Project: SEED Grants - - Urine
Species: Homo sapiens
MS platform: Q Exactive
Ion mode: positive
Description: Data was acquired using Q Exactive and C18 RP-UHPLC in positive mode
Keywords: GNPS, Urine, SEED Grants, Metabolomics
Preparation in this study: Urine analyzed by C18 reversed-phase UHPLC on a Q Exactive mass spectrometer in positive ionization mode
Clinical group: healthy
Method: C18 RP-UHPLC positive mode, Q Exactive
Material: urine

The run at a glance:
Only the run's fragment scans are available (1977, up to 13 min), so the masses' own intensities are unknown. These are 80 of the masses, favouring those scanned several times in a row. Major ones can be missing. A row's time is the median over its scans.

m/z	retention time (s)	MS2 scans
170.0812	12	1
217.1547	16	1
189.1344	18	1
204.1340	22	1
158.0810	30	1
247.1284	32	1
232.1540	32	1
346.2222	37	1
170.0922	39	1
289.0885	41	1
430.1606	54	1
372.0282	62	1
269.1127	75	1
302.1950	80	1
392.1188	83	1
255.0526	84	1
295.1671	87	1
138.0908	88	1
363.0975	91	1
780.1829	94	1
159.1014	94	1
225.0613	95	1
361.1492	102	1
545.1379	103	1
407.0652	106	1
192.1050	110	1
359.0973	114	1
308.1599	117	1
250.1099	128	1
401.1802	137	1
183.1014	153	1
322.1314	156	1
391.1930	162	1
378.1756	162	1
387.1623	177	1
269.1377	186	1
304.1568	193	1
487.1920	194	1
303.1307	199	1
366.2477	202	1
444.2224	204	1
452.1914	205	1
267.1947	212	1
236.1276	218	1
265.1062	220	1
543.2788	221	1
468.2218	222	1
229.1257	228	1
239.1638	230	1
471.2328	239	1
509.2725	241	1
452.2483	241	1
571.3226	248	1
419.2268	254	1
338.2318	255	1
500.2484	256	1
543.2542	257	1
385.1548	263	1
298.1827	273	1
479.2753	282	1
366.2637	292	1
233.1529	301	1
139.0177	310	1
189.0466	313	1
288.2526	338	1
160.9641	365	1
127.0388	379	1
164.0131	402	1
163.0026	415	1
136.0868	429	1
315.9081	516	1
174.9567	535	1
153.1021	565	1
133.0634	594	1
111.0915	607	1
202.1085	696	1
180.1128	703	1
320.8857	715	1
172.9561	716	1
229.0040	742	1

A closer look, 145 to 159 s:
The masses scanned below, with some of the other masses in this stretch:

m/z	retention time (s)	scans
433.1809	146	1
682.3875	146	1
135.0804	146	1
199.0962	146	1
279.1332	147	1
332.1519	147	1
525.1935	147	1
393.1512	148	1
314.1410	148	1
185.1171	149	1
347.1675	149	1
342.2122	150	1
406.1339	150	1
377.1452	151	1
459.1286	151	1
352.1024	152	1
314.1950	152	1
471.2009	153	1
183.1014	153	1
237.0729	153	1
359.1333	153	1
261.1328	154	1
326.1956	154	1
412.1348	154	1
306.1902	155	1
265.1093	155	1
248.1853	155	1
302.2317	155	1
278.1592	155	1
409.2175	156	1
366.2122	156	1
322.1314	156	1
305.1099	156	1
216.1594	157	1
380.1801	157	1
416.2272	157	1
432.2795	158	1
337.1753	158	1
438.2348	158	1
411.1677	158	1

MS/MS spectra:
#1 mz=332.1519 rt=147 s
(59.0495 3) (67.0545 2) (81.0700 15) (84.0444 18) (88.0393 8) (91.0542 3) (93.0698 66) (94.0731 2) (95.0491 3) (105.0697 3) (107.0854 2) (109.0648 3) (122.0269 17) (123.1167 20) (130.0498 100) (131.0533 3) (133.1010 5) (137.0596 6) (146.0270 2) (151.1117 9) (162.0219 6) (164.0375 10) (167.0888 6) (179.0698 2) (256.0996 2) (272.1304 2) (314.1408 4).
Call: Ion C15H26NO5S+, likely [M+H]+ of C15H25NO5S; structure open. Class: Carboxylic acids and derivatives.
Annotated peaks:
  314.1408: C15H24NO4S+
  167.0888: C10H15S+
  164.0375: C5H10NO3S+
  162.0219: C5H8NO3S+
  151.1117: C10H15O+
  137.0596: C8H9O2+
  133.1010: C10H13+
  130.0498: C5H8NO3+
  123.1167: C9H15+
  122.0269: C3H8NO2S+
  93.0698: C7H9+
  88.0393: C3H6NO2+
  84.0444: C4H6NO+
  81.0700: C6H9+

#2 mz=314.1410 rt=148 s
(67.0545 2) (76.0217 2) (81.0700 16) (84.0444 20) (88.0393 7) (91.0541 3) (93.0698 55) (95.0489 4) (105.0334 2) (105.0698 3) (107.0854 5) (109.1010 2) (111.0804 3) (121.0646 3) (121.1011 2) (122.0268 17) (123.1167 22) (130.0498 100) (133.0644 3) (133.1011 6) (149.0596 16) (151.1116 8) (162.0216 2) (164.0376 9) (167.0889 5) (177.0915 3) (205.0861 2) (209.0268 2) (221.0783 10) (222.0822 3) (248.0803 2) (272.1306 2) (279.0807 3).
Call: Appears at about the same time as scan 1, and together they fit one molecule, C15H25NO5S, as [M+H]+ there and [M+H-H2O]+ here. The ion is then C15H24NO4S+.
Annotated peaks:
  167.0889: C10H15S+
  164.0376: C5H10NO3S+
  151.1116: C10H15O+
  149.0596: C9H9O2+
  133.1011: C10H13+
  130.0498: C5H8NO3+
  123.1167: C9H15+
  122.0268: C3H8NO2S+
  107.0854: C8H11+
  95.0489: C6H7O+
  93.0698: C7H9+
  88.0393: C3H6NO2+
  84.0444: C4H6NO+
  81.0700: C6H9+

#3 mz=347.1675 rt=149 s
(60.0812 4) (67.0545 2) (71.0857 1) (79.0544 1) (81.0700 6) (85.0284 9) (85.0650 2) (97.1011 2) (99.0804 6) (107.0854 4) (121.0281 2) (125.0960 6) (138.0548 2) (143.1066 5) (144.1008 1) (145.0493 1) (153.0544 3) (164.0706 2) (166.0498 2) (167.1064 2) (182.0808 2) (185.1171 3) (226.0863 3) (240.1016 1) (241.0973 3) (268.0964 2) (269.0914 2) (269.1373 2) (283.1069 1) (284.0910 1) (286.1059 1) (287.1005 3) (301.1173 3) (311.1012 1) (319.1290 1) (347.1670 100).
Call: Ion C14H28NaO8+, likely [M+Na]+ of C14H28O8; structure open. This ion alone may not settle the call.
Annotated peaks:
  347.1670: C14H28NaO8+ precursor
  269.1373: C14H21O5+
  185.1171: C10H17O3+
  167.1064: C10H15O2+
  153.0544: C8H9O3+
  145.0493: C6H9O4+
  143.1066: C8H15O2+
  125.0960: C8H13O+
  121.0281: C7H5O2+
  107.0854: C8H11+
  99.0804: C6H11O+
  97.1011: C7H13+
  85.0650: C5H9O+
  85.0284: C4H5O2+
  81.0700: C6H9+
  79.0544: C6H7+
  71.0857: C5H11+
  67.0545: C5H7+

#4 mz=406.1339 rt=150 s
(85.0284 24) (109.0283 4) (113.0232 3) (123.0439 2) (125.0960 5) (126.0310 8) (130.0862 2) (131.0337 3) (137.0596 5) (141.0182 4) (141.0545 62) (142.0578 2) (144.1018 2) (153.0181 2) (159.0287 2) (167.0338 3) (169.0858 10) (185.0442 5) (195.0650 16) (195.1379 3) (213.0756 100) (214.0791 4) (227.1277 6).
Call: Ion C16H24NO11+, likely [M+NH4]+ of C16H20O11; structure open.
Annotated peaks:
  227.1277: C12H19O4+
  213.0756: C10H13O5+
  195.0650: C10H11O4+
  185.0442: C8H9O5+
  169.0858: C9H13O3+
  141.0545: C7H9O3+
  137.0596: C8H9O2+
  125.0960: C8H13O+
  109.0283: C6H5O2+
  85.0284: C4H5O2+

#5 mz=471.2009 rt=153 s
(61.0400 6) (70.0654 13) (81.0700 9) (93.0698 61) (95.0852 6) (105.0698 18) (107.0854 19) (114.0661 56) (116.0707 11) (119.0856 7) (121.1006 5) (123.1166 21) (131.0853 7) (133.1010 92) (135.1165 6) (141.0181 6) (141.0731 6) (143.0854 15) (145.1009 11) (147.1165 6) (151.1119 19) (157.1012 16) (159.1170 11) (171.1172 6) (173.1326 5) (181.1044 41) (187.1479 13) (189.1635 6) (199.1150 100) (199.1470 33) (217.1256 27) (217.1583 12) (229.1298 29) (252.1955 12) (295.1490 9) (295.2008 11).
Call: By mass alone: 173.1326 C13H17+, 171.1172 C13H15+, 159.1170 C12H15+, 157.1012 C12H13+, 151.1119 C10H15O+, 147.1165 C11H15+, 145.1009 C11H13+, 143.0854 C11H11+, 141.0181 C6H5O4+, 135.1165 C10H15+, 133.1010 C10H13+, 131.0853 C10H11+, 123.1166 C9H15+, 121.1006 C9H13+, 119.0856 C9H11+, 116.0707 C5H10NO2+, 114.0661 C4H8N3O+, 107.0854 C8H11+, 105.0698 C8H9+, 95.0852 C7H11+, 93.0698 C7H9+, 81.0700 C6H9+, 70.0654 C4H8N+. No confident formula. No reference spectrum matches.

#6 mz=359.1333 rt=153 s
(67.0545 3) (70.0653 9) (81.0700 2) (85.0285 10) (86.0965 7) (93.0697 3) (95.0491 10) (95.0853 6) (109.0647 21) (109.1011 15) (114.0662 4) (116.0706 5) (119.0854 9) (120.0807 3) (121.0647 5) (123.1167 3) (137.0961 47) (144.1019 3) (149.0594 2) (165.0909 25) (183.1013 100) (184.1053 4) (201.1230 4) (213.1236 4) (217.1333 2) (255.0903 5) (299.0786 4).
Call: Ion C16H23O9+, likely [M+H]+ of C16H22O9; structure open. Class: Organooxygen compounds.
Annotated peaks:
  183.1013: C10H15O3+
  165.0909: C10H13O2+
  137.0961: C9H13O+
  121.0647: C8H9O+
  119.0854: C9H11+
  109.1011: C8H13+
  109.0647: C7H9O+
  95.0853: C7H11+
  95.0491: C6H7O+
  85.0285: C4H5O2+

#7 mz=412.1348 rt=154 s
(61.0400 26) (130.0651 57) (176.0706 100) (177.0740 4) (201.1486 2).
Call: Formula only (level 4): C17H21N3O9, [M+H]+.
Annotated peaks:
  176.0706: C10H10NO2+
  130.0651: C9H8N+

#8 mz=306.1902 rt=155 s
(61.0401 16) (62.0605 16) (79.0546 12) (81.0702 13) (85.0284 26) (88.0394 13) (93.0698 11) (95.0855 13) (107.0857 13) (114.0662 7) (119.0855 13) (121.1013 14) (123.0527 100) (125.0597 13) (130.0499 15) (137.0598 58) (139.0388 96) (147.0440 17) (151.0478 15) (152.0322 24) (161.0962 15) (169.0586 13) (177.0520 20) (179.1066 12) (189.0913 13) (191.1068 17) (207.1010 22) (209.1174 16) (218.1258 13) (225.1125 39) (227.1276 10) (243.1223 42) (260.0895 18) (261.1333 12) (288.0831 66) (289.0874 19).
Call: Best ion formula, uncertain: C14H28NO6+. This ion alone may not settle the call.
Annotated peaks:
  261.1333: C12H21O6+
  243.1223: C12H19O5+
  227.1276: C12H19O4+
  225.1125: C12H17O4+
  209.1174: C12H17O3+
  207.1010: C12H15O3+
  191.1068: C12H15O2+
  189.0913: C12H13O2+
  179.1066: C11H15O2+
  161.0962: C11H13O+
  147.0440: C9H7O2+
  139.0388: C7H7O3+
  137.0598: C8H9O2+
  130.0499: C5H8NO3+
  121.1013: C9H13+
  119.0855: C9H11+
  107.0857: C8H11+
  95.0855: C7H11+
  93.0698: C7H9+
  88.0394: C3H6NO2+
  85.0284: C4H5O2+
  81.0702: C6H9+
  79.0546: C6H7+
  62.0605: C2H8NO+

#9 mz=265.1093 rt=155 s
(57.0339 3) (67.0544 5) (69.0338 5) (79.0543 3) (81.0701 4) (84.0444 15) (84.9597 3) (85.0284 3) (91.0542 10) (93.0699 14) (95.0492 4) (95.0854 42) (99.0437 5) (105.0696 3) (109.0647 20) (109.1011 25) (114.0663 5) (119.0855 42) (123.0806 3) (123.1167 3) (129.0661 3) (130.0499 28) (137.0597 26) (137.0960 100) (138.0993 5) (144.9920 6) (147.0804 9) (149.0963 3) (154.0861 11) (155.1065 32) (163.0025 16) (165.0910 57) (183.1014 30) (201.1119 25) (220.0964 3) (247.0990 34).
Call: Mass differences fit H2O to 247.0990. By mass alone: 155.1065 C9H15O2+, 137.0960 C9H13O+, 119.0855 C9H11+, 109.1011 C8H13+, 109.0647 C7H9O+, 99.0437 C5H7O2+, 95.0854 C7H11+, 93.0699 C7H9+, 91.0542 C7H7+, 84.0444 C4H6NO+. Candidate ion formulas, none certain: C14H18ClN2O+ 0.10. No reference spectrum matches.

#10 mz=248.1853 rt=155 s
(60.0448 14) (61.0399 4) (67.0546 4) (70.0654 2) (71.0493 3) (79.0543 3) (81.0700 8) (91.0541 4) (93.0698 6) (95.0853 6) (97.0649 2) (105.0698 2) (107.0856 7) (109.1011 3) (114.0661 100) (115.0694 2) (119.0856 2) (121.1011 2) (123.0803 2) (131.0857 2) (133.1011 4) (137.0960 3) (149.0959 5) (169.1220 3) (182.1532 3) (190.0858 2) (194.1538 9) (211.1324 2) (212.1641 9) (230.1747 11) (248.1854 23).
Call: Ion C12H26NO4+, likely [M+H]+ of C12H25NO4; structure open.

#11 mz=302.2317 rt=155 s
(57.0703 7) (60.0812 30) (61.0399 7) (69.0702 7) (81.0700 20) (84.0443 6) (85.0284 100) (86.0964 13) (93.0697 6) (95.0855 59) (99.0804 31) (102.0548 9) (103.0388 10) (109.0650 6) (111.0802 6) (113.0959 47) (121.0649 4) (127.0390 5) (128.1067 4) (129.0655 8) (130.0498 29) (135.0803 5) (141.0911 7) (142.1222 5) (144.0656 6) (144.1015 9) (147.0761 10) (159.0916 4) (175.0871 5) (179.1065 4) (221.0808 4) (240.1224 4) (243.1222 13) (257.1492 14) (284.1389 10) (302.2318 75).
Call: A weak lead: CAR 9:0, C16H31NO4, [M+H]+.
Annotated peaks:
  302.2318: C16H32NO4+ precursor
  144.1015: C7H14NO2+
  144.0656: C6H10NO3+
  142.1222: C8H16NO+
  141.0911: C8H13O2+
  135.0803: C9H11O+
  130.0498: C5H8NO3+
  127.0390: C6H7O3+
  121.0649: C8H9O+
  113.0959: C7H13O+
  111.0802: C7H11O+
  109.0650: C7H9O+
  103.0388: C4H7O3+
  102.0548: C4H8NO2+
  99.0804: C6H11O+
  95.0855: C7H11+
  93.0697: C7H9+
  86.0964: C5H12N+
  85.0284: C4H5O2+
  84.0443: C4H6NO+
  81.0700: C6H9+
  69.0702: C5H9+
  60.0812: C3H10N+
  57.0703: C4H9+

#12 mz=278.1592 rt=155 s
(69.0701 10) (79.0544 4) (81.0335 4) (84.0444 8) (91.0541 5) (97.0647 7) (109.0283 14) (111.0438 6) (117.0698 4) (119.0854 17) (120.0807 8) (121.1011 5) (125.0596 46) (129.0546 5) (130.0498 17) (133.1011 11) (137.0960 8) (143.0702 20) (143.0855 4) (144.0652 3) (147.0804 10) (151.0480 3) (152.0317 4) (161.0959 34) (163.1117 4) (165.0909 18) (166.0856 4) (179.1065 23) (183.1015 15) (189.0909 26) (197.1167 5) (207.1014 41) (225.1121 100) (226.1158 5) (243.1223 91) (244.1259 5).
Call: Composition C12H24NO6+; not identified further.
Annotated peaks:
  243.1223: C12H19O5+
  225.1121: C12H17O4+
  207.1014: C12H15O3+
  197.1167: C11H17O3+
  189.0909: C12H13O2+
  183.1015: C10H15O3+
  179.1065: C11H15O2+
  165.0909: C10H13O2+
  161.0959: C11H13O+
  147.0804: C10H11O+
  143.0702: C7H11O3+
  137.0960: C9H13O+
  133.1011: C10H13+
  129.0546: C6H9O3+
  125.0596: C7H9O2+
  121.1011: C9H13+
  119.0854: C9H11+
  117.0698: C9H9+
  111.0438: C6H7O2+
  109.0283: C6H5O2+
  97.0647: C6H9O+
  91.0541: C7H7+
  79.0544: C6H7+
  69.0701: C5H9+

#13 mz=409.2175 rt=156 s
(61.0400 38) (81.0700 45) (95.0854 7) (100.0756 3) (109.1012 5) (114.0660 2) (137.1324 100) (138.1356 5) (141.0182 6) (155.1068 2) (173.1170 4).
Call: Best ion formula, uncertain: C17H33N2O9+. This ion alone may not settle the call.
Annotated peaks:
  141.0182: C6H5O4+
  137.1324: C10H17+
  109.1012: C8H13+
  95.0854: C7H11+
  81.0700: C6H9+

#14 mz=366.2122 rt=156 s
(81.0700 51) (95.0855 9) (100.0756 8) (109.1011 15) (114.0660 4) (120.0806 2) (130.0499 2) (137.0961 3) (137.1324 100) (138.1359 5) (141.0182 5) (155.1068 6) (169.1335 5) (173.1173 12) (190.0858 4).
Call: Ion C16H32NO8+, likely [M+NH4]+ of C16H28O8; structure open.
Annotated peaks:
  173.1173: C9H17O3+
  155.1068: C9H15O2+
  141.0182: C6H5O4+
  137.1324: C10H17+
  109.1011: C8H13+
  95.0855: C7H11+
  81.0700: C6H9+

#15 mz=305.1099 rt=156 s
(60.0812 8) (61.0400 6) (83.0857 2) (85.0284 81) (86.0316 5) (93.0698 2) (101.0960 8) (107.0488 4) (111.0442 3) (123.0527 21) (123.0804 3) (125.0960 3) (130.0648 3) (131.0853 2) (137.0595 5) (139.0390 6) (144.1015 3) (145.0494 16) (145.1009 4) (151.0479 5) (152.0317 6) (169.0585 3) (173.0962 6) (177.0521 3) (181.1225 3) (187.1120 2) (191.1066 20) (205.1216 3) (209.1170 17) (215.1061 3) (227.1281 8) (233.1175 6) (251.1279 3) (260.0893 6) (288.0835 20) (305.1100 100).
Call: Ion C13H18N2NaO5+, likely [M+Na]+ of C13H18N2O5; structure open. Class: Carboxylic acids and derivatives.
Annotated peaks:
  305.1100: C13H18N2NaO5+ precursor
  288.0835: C13H15NNaO5+
  260.0893: C12H15NNaO4+
  209.1170: C12H17O3+
  191.1066: C12H15O2+
  173.0962: C12H13O+
  152.0317: C5H7NNaO3+
  151.0479: C5H8N2NaO2+
  145.1009: C11H13+
  145.0494: C6H9O4+
  139.0390: C7H7O3+
  137.0595: C8H9O2+
  125.0960: C8H13O+
  123.0527: C4H8N2NaO+
  107.0488: C7H7O+
  101.0960: C6H13O+
  85.0284: C4H5O2+
  60.0812: C3H10N+

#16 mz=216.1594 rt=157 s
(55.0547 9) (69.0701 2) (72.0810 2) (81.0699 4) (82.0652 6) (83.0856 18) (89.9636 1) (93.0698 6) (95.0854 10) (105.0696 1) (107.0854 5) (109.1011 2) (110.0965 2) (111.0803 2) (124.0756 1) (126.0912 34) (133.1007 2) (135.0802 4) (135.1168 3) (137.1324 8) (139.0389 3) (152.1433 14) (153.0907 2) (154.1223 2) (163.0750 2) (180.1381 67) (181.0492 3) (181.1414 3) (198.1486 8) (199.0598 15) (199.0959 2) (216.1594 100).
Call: Composition C11H22NO3+; not identified further.
Annotated peaks:
  216.1594: C11H22NO3+ precursor
  198.1486: C11H20NO2+
  180.1381: C11H18NO+
  152.1433: C10H18N+
  137.1324: C10H17+
  135.1168: C10H15+
  135.0802: C9H11O+
  126.0912: C7H12NO+
  107.0854: C8H11+
  95.0854: C7H11+
  93.0698: C7H9+
  83.0856: C6H11+
  82.0652: C5H8N+
  81.0699: C6H9+
  55.0547: C4H7+

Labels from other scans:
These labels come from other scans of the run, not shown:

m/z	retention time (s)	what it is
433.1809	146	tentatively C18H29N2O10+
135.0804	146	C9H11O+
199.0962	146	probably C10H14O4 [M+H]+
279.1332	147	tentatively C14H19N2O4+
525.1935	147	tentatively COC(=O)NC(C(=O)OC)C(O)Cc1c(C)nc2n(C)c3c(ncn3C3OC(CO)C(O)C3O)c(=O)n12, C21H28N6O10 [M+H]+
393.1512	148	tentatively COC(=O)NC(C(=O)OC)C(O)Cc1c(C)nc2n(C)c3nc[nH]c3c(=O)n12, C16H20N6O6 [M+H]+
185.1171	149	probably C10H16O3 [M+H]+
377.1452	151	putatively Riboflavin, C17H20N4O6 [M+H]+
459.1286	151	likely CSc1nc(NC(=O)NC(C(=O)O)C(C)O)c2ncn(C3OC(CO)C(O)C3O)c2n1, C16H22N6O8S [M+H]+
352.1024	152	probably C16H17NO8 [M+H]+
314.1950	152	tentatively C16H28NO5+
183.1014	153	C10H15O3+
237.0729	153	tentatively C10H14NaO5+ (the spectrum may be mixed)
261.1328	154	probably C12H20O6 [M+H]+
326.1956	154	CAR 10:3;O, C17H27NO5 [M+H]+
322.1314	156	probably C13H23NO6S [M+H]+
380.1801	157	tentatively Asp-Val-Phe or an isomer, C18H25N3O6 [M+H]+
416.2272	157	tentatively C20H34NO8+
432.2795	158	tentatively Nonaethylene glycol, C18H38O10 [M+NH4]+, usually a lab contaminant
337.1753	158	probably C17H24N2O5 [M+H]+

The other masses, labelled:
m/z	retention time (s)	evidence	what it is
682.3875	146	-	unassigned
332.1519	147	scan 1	probably C15H25NO5S [M+H]+
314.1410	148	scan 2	tentatively C15H24NO4S+
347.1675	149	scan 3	probably C14H28O8 [M+Na]+
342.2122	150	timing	probably [M+NH4]+ of the molecule that gives 347.1675 (C14H28O8)
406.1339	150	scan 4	probably C16H20O11 [M+NH4]+
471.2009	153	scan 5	unassigned
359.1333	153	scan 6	probably C16H22O9 [M+H]+
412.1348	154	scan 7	probably C17H21N3O9 [M+H]+
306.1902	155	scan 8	tentatively C14H28NO6+
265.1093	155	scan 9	unassigned
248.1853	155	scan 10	probably C12H25NO4 [M+H]+
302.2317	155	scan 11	tentatively CAR 9:0, C16H31NO4 [M+H]+
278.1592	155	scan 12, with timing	probably [M+NH4]+ of the molecule that gives 261.1328 (C12H20O6)
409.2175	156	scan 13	tentatively C17H33N2O9+
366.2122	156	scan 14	probably C16H28O8 [M+NH4]+
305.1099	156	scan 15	probably C13H18N2O5 [M+Na]+
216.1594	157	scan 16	C11H22NO3+
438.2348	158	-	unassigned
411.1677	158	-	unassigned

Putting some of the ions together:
- At 149 s, 2 masses probably come from one molecule, C14H28O8: 347.1675 [M+Na]+ and 342.2122 [M+NH4]+.
- At 154 s, 2 masses probably come from one molecule, C12H20O6: 261.1328 [M+H]+ and 278.1592 [M+NH4]+.